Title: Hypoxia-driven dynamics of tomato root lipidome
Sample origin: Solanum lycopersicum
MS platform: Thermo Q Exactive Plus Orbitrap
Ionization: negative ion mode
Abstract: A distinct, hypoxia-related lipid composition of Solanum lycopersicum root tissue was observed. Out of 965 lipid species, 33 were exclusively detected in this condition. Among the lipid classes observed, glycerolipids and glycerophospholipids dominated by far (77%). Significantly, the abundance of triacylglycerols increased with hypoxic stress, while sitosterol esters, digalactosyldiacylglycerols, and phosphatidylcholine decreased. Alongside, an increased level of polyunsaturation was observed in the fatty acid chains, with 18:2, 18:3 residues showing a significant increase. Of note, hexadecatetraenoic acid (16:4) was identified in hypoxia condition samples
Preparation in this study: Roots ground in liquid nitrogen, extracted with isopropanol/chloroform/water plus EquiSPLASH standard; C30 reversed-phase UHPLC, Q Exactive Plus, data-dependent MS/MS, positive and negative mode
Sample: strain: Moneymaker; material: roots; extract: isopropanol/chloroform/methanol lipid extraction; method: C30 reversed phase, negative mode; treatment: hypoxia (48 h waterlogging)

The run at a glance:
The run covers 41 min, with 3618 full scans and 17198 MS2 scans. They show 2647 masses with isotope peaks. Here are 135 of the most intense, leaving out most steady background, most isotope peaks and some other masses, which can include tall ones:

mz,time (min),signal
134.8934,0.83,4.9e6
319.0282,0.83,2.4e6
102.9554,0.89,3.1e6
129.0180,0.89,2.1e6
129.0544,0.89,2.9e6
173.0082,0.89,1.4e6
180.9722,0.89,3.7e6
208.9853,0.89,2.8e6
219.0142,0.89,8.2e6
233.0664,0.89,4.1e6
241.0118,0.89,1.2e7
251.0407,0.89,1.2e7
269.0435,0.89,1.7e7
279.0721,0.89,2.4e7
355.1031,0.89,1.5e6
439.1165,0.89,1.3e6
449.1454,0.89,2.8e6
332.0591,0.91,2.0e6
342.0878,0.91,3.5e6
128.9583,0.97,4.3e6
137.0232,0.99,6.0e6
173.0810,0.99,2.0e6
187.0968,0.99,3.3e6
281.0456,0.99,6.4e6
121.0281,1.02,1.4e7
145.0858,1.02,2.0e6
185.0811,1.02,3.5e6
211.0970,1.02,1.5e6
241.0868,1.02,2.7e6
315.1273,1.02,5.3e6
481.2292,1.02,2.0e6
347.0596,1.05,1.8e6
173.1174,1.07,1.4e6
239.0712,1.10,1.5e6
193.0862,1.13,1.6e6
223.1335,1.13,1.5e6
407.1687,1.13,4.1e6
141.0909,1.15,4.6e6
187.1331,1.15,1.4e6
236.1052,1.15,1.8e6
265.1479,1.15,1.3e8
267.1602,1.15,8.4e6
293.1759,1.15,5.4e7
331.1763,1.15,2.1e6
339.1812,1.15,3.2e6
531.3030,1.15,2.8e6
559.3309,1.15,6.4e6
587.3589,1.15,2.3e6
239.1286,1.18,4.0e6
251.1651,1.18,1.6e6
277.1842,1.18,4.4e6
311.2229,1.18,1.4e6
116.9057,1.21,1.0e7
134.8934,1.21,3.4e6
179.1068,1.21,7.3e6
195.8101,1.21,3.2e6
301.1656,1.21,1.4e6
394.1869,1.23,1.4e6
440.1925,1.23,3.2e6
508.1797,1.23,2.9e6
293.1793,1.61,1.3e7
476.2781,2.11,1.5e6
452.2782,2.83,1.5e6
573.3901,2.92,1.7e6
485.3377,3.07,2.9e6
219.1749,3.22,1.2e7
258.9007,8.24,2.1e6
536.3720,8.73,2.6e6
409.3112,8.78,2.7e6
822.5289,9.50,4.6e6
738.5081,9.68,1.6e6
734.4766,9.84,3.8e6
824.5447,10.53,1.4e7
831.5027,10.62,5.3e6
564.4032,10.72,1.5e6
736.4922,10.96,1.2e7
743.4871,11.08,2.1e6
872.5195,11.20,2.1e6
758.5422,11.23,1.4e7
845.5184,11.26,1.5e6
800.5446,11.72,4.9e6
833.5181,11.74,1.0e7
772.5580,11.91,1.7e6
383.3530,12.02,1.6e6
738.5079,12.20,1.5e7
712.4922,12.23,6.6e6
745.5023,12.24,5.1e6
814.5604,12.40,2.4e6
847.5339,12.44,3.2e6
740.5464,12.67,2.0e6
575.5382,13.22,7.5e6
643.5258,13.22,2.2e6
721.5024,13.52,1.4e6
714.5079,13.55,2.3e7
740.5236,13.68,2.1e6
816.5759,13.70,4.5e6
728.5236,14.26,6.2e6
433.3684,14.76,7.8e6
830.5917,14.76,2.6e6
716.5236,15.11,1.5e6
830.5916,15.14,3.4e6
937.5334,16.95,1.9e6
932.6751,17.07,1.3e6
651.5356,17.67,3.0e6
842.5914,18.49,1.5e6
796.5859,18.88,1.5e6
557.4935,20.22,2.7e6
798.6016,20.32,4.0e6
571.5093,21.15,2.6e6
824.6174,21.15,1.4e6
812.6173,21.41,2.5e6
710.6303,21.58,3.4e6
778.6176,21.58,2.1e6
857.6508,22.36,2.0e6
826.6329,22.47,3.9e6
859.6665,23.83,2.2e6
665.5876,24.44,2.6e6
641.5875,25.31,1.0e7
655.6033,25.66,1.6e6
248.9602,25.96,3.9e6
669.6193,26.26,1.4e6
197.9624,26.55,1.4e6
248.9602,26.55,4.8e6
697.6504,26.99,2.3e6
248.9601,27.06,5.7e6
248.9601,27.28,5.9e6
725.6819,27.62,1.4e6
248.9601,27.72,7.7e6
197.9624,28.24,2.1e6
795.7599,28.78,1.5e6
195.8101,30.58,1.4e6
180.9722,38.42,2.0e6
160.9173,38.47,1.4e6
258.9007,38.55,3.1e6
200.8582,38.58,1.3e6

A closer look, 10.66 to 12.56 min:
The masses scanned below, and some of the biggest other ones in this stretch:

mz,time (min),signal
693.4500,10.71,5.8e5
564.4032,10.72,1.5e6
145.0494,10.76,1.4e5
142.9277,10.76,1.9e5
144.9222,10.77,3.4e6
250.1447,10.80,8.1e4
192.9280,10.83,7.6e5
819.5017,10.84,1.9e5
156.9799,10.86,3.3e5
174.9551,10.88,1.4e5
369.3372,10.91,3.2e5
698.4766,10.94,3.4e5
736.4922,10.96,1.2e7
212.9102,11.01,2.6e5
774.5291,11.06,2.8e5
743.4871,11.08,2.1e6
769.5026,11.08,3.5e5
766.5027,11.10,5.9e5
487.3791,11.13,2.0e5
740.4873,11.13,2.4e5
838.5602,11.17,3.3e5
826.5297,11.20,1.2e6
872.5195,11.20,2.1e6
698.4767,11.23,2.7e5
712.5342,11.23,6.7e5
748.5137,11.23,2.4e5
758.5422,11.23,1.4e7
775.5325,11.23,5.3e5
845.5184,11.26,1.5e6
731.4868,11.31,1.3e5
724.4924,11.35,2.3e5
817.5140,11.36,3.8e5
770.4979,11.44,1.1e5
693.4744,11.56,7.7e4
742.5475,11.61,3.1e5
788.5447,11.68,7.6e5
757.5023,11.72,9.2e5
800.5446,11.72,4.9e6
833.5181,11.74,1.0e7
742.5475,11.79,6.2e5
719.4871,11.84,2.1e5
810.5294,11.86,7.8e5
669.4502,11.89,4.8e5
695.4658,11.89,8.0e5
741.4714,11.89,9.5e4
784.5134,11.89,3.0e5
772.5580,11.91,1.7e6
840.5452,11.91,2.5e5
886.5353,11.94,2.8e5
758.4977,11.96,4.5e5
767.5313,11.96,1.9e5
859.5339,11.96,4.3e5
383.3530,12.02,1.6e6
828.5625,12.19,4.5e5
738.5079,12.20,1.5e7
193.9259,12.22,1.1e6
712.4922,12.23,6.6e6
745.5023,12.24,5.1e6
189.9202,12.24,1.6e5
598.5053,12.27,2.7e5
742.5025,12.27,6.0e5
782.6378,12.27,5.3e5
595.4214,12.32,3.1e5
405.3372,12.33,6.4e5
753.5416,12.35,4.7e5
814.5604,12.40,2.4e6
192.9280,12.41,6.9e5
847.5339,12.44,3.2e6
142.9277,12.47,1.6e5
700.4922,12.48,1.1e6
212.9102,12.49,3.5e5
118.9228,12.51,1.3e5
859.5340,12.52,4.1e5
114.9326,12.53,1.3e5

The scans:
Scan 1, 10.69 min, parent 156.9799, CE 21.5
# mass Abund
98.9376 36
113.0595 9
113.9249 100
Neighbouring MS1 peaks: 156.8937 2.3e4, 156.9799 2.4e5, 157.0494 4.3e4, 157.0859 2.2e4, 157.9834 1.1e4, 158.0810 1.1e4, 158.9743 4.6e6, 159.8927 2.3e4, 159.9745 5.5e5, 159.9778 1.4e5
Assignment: Reads as inorganic or metal-containing ion. (p = 0.80)

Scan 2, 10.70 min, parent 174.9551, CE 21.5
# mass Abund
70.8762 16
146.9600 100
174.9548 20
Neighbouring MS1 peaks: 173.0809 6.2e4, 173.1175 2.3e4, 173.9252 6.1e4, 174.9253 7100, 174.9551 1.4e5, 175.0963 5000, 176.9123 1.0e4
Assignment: Reads as inorganic or metal-containing ion. (p = 0.65)

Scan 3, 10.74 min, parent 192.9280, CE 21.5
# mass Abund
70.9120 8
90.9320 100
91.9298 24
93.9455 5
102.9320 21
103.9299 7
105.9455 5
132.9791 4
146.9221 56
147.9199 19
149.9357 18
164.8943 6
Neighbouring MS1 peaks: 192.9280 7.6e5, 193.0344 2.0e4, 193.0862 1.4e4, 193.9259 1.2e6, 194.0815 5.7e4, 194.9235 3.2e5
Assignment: Reads as inorganic or metal-containing ion. (p = 0.80)

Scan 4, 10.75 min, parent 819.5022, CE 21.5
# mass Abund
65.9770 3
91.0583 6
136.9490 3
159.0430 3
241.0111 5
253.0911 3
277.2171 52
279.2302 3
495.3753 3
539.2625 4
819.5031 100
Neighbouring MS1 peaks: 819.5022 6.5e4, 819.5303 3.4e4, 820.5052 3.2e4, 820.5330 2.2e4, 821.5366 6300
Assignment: Fragment formulas: 539.2625 C24H44O11P-, 277.2171 C18H29O2-, 241.0111 C6H10O8P-. A weak lead: PI 33:2, C42H77O13P, [M-H]-. (p = 0.64)

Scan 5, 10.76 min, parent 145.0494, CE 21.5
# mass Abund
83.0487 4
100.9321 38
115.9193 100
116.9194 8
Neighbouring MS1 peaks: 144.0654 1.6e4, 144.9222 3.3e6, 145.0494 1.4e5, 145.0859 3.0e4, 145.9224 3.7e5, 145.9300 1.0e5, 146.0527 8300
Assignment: Reads as inorganic or metal-containing ion. (p = 0.80) The spectrum may be mixed.

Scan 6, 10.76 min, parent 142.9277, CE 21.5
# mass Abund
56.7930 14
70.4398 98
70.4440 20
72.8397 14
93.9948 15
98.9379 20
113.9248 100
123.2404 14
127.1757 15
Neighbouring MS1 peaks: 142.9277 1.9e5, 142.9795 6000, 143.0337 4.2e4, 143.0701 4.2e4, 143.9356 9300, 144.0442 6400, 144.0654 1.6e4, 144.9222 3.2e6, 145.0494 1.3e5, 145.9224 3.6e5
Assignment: Reads as inorganic or metal-containing ion. A better scan would help confirm this. (p = 0.78)

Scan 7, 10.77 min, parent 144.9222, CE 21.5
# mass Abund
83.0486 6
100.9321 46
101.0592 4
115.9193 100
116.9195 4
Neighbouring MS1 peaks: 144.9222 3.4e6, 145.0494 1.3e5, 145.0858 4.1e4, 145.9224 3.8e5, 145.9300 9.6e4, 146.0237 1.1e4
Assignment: Reads as inorganic or metal-containing ion. (p = 0.80)

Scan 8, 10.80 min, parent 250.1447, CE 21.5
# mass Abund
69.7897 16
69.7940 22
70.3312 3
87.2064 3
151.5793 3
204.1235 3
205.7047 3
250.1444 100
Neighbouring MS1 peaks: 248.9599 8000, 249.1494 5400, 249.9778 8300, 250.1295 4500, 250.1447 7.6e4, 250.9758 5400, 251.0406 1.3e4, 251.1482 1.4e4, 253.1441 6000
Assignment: Reads as inorganic or metal-containing ion. A better scan would help confirm this. (p = 0.78)

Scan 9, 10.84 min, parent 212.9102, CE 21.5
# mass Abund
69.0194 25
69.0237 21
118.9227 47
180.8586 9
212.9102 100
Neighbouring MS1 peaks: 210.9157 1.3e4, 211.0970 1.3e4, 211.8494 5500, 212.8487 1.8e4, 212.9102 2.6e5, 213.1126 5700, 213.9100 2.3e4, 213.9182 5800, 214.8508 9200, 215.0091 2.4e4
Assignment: Reads as inorganic or metal-containing ion. A better scan would help confirm this. (p = 0.78)

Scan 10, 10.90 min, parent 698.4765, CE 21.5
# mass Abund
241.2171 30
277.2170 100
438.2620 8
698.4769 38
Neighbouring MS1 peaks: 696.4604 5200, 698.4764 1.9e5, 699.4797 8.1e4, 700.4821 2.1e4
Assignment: Ion formula probably C38H69NO8P-.

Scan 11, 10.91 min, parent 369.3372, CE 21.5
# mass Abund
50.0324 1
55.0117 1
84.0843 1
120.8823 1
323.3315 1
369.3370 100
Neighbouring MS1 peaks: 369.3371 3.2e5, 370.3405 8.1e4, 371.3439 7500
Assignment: Losses from the precursor: CH2O2 to 323.3315. Composition C23H45O3-; not identified further.

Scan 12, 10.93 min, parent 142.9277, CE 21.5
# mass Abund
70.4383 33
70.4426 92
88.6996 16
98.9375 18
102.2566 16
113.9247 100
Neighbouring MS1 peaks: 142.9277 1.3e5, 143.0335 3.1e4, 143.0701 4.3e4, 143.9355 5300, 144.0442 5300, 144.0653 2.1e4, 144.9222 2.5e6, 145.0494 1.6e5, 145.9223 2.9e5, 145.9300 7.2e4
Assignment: Reads as inorganic or metal-containing ion. A better scan would help confirm this. (p = 0.78)

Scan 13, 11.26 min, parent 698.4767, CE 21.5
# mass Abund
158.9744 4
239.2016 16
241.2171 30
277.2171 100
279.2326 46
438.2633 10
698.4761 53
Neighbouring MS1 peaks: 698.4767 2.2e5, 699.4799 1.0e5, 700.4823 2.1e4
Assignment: Assigned ions: 279.2326 C18H31O2-, 277.2171 C18H29O2-, 241.2171 C15H29O2-. Lipid: PE 33:3 (C38H70NO8P, [M-H]-).

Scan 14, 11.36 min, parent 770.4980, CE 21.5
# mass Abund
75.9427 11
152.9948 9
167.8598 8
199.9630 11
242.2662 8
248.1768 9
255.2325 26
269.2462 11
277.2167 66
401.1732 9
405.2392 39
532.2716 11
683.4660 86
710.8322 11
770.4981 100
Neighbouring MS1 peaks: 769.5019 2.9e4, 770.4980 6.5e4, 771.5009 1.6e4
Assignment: Composition C41H73NO10P-; not identified further. (p = 1.00)

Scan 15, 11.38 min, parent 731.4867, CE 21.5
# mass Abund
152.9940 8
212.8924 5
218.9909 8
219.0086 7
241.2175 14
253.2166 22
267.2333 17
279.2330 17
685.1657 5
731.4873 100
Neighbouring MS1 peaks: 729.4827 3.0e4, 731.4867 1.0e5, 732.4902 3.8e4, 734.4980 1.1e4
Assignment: Ion formula probably C39H72O10P-.

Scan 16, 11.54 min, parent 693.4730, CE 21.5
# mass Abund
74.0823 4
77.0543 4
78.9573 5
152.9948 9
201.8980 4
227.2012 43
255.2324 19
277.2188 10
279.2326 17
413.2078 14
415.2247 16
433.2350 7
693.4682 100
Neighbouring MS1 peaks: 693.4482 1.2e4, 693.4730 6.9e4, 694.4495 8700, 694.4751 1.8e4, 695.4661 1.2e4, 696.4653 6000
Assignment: Peaks explained: 279.2326 C18H31O2-, 255.2324 C16H31O2-, 227.2012 C14H27O2-, 152.9948 C3H6O5P-. PG 14:0_16:0, C36H71O10P, [M-H]-; phosphatidylglycerol (or its isomer BMP) by its class-specific fragments. Branching and the place of the chain on the backbone are not determined.

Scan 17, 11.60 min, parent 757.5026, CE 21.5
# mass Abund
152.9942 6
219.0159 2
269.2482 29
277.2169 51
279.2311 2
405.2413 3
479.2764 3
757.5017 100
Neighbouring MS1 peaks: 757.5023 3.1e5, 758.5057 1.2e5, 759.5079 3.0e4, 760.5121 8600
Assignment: C41H74O10P-; most likely C41H75O10P as [M-H]-. No structure assigned. (p = 1.00) Class: Glycerophospholipids.

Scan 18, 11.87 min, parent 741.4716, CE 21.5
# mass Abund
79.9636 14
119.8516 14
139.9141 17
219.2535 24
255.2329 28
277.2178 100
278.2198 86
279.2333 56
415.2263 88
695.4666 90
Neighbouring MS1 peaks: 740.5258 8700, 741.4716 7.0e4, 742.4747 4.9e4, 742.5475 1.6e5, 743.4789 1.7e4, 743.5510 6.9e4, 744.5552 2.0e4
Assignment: Assigned product ions: 695.4666 C39H68O8P-, 415.2263 C21H36O6P-, 279.2333 C18H31O2-, 277.2178 C18H29O2-. Composition C40H70O10P-; not identified further. (p = 0.97)

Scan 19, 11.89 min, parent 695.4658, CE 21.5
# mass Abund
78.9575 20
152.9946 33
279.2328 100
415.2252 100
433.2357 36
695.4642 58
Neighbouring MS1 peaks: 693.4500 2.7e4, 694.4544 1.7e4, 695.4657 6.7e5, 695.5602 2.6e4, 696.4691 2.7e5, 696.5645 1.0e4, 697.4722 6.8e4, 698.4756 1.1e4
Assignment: [M-H]- of PA 18:2_18:2, C39H69O8P (rule-based lipid annotation).

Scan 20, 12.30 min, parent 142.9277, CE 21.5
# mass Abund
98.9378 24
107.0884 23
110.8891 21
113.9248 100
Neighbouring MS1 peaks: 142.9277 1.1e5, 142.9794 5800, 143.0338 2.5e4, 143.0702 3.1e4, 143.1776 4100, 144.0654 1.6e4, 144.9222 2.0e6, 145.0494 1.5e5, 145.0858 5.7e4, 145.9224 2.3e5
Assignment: Reads as inorganic or metal-containing ion. (p = 0.65)

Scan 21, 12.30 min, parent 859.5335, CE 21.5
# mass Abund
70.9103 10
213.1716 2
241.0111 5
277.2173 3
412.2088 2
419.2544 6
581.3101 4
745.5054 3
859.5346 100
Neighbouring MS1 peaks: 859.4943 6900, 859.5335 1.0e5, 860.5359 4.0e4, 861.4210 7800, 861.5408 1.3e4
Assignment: Composition C45H80O13P-; not identified further. A better scan would help confirm this.

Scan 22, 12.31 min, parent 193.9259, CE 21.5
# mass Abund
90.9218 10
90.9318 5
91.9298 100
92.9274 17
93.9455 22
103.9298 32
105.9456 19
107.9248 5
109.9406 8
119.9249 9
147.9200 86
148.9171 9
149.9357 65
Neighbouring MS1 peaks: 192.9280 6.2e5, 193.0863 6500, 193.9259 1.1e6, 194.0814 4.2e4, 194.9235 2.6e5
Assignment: Reads as inorganic or metal-containing ion. (p = 0.80)

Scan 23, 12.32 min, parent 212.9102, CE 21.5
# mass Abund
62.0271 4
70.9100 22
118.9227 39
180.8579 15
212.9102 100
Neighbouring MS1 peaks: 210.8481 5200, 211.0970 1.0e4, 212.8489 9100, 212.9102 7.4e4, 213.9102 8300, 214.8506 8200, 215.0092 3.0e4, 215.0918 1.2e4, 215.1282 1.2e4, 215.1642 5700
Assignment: Reads as inorganic or metal-containing ion. A better scan would help confirm this. (p = 0.78)

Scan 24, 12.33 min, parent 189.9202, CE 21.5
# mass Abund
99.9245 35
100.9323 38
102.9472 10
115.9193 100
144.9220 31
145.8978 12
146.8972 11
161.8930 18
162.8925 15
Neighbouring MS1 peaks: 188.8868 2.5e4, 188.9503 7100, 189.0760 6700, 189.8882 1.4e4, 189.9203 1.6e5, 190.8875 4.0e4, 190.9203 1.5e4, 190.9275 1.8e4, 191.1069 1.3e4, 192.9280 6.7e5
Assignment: Reads as inorganic or metal-containing ion. (p = 0.80)

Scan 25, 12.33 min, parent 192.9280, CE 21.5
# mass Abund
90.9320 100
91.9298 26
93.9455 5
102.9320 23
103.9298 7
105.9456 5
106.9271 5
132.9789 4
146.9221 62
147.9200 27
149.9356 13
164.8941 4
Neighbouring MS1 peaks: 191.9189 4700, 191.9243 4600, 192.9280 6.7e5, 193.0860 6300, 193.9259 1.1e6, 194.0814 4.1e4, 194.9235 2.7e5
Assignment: Reads as inorganic or metal-containing ion. (p = 0.80)

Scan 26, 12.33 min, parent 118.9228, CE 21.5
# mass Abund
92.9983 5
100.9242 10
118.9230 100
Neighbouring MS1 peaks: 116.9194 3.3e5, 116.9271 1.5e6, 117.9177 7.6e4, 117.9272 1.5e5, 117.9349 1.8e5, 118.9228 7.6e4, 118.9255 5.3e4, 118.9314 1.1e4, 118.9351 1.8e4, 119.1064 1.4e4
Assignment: Reads as inorganic or metal-containing ion. A better scan would help confirm this. (p = 0.78) The spectrum may be mixed.

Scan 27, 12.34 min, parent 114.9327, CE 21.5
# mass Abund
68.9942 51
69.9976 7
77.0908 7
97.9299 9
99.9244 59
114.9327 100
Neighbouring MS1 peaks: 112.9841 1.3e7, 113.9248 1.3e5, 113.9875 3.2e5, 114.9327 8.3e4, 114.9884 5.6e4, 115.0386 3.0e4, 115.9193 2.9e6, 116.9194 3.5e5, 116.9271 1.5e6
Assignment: Reads as inorganic or metal-containing ion. A better scan would help confirm this. (p = 0.78) The spectrum may be mixed.

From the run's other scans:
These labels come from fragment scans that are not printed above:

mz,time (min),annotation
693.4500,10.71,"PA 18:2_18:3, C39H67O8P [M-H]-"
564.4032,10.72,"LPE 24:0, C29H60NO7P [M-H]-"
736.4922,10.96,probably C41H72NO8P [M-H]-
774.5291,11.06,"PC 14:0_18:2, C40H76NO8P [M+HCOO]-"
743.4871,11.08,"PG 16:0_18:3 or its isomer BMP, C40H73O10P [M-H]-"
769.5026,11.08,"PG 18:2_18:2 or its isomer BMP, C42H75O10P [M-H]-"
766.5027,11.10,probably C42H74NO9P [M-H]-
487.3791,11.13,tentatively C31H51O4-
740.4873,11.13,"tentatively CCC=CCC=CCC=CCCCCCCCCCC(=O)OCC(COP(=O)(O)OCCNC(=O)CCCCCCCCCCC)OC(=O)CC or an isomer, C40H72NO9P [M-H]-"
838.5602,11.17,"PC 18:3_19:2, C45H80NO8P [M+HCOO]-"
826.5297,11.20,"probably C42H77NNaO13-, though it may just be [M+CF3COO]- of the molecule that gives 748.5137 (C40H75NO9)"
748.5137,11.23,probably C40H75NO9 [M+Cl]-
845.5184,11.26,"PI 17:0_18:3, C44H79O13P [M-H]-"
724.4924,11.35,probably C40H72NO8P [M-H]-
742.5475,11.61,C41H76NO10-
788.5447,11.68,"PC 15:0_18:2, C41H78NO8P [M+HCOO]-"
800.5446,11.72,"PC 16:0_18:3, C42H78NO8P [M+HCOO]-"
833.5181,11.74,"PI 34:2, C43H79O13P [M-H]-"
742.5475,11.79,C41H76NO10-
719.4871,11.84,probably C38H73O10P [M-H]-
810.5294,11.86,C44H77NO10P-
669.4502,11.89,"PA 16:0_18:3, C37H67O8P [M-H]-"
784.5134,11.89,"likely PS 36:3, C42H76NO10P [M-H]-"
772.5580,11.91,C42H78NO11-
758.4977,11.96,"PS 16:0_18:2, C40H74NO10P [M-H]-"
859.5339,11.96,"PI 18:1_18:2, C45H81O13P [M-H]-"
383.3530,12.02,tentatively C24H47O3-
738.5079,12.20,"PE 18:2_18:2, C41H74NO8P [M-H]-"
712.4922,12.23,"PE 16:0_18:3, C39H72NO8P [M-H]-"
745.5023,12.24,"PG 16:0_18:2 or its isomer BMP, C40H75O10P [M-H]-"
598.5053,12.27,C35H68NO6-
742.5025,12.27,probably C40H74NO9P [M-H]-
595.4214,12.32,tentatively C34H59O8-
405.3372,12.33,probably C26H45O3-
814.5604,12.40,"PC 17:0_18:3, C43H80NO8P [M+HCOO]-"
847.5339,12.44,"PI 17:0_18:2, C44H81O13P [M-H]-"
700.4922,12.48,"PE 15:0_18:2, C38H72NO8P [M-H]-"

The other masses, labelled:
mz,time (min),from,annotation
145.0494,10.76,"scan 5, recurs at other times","probably an inorganic or metal-containing ion (perhaps background, or a peak's tail)"
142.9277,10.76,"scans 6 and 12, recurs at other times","probably an inorganic or metal-containing ion (perhaps background, or a peak's tail)"
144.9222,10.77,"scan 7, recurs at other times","probably an inorganic or metal-containing ion (perhaps background, or a peak's tail)"
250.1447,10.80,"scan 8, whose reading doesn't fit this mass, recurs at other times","unlabelled (perhaps background, or a peak's tail)"
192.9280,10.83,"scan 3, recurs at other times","probably an inorganic or metal-containing ion (perhaps background, or a peak's tail)"
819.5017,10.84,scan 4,"tentatively PI 33:2, C42H77O13P [M-H]-"
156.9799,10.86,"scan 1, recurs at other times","probably an inorganic or metal-containing ion (perhaps background, or a peak's tail)"
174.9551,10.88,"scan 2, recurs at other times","probably an inorganic or metal-containing ion (perhaps background, or a peak's tail)"
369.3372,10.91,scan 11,probably C23H45O3-
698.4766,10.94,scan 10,tentatively C38H69NO8P-
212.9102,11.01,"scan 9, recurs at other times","probably an inorganic or metal-containing ion (perhaps background, or a peak's tail)"
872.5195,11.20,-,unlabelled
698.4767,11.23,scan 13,"PE 33:3, C38H70NO8P [M-H]-"
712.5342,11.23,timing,probably [M-H]- of the molecule that gives 748.5137 (C40H75NO9)
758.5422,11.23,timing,probably [M+HCOO]- of the molecule that gives 748.5137 (C40H75NO9)
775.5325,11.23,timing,probably [M+NO3]- of the molecule that gives 748.5137 (C40H75NO9)
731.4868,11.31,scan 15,tentatively C39H72O10P-
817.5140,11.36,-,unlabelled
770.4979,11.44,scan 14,C41H73NO10P-
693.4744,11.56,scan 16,"PG 14:0_16:0 or its isomer BMP, C36H71O10P [M-H]-"
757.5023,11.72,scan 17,probably C41H75O10P [M-H]-
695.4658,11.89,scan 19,"PA 18:2_18:2, C39H69O8P [M-H]-"
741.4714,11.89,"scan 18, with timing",probably [M+HCOO]- of the molecule that gives 695.4658 (PA 18:2_18:2)
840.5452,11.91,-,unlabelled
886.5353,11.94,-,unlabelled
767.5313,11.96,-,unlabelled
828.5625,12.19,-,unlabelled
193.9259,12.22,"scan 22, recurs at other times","probably an inorganic or metal-containing ion (perhaps background, or a peak's tail)"
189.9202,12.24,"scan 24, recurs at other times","probably an inorganic or metal-containing ion (perhaps background, or a peak's tail)"
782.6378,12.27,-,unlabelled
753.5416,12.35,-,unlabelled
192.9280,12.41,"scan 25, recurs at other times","probably an inorganic or metal-containing ion (perhaps background, or a peak's tail)"
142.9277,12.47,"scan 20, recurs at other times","probably an inorganic or metal-containing ion (perhaps background, or a peak's tail)"
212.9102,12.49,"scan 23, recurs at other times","probably an inorganic or metal-containing ion (perhaps background, or a peak's tail)"
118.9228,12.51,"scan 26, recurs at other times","probably an inorganic or metal-containing ion (perhaps background, or a peak's tail)"
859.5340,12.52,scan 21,probably C45H80O13P-
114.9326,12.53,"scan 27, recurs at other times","probably an inorganic or metal-containing ion (perhaps background, or a peak's tail)"

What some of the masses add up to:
- At 11.23 min, 4 masses probably come from one molecule, C40H75NO9: 748.5137 [M+Cl]-, 712.5342 [M-H]-, 758.5422 [M+HCOO]- and 775.5325 [M+NO3]-.
- At 11.89 min, 2 masses probably come from one molecule, PA 18:2_18:2 (C39H69O8P): 695.4658 [M-H]- and 741.4714 [M+HCOO]-.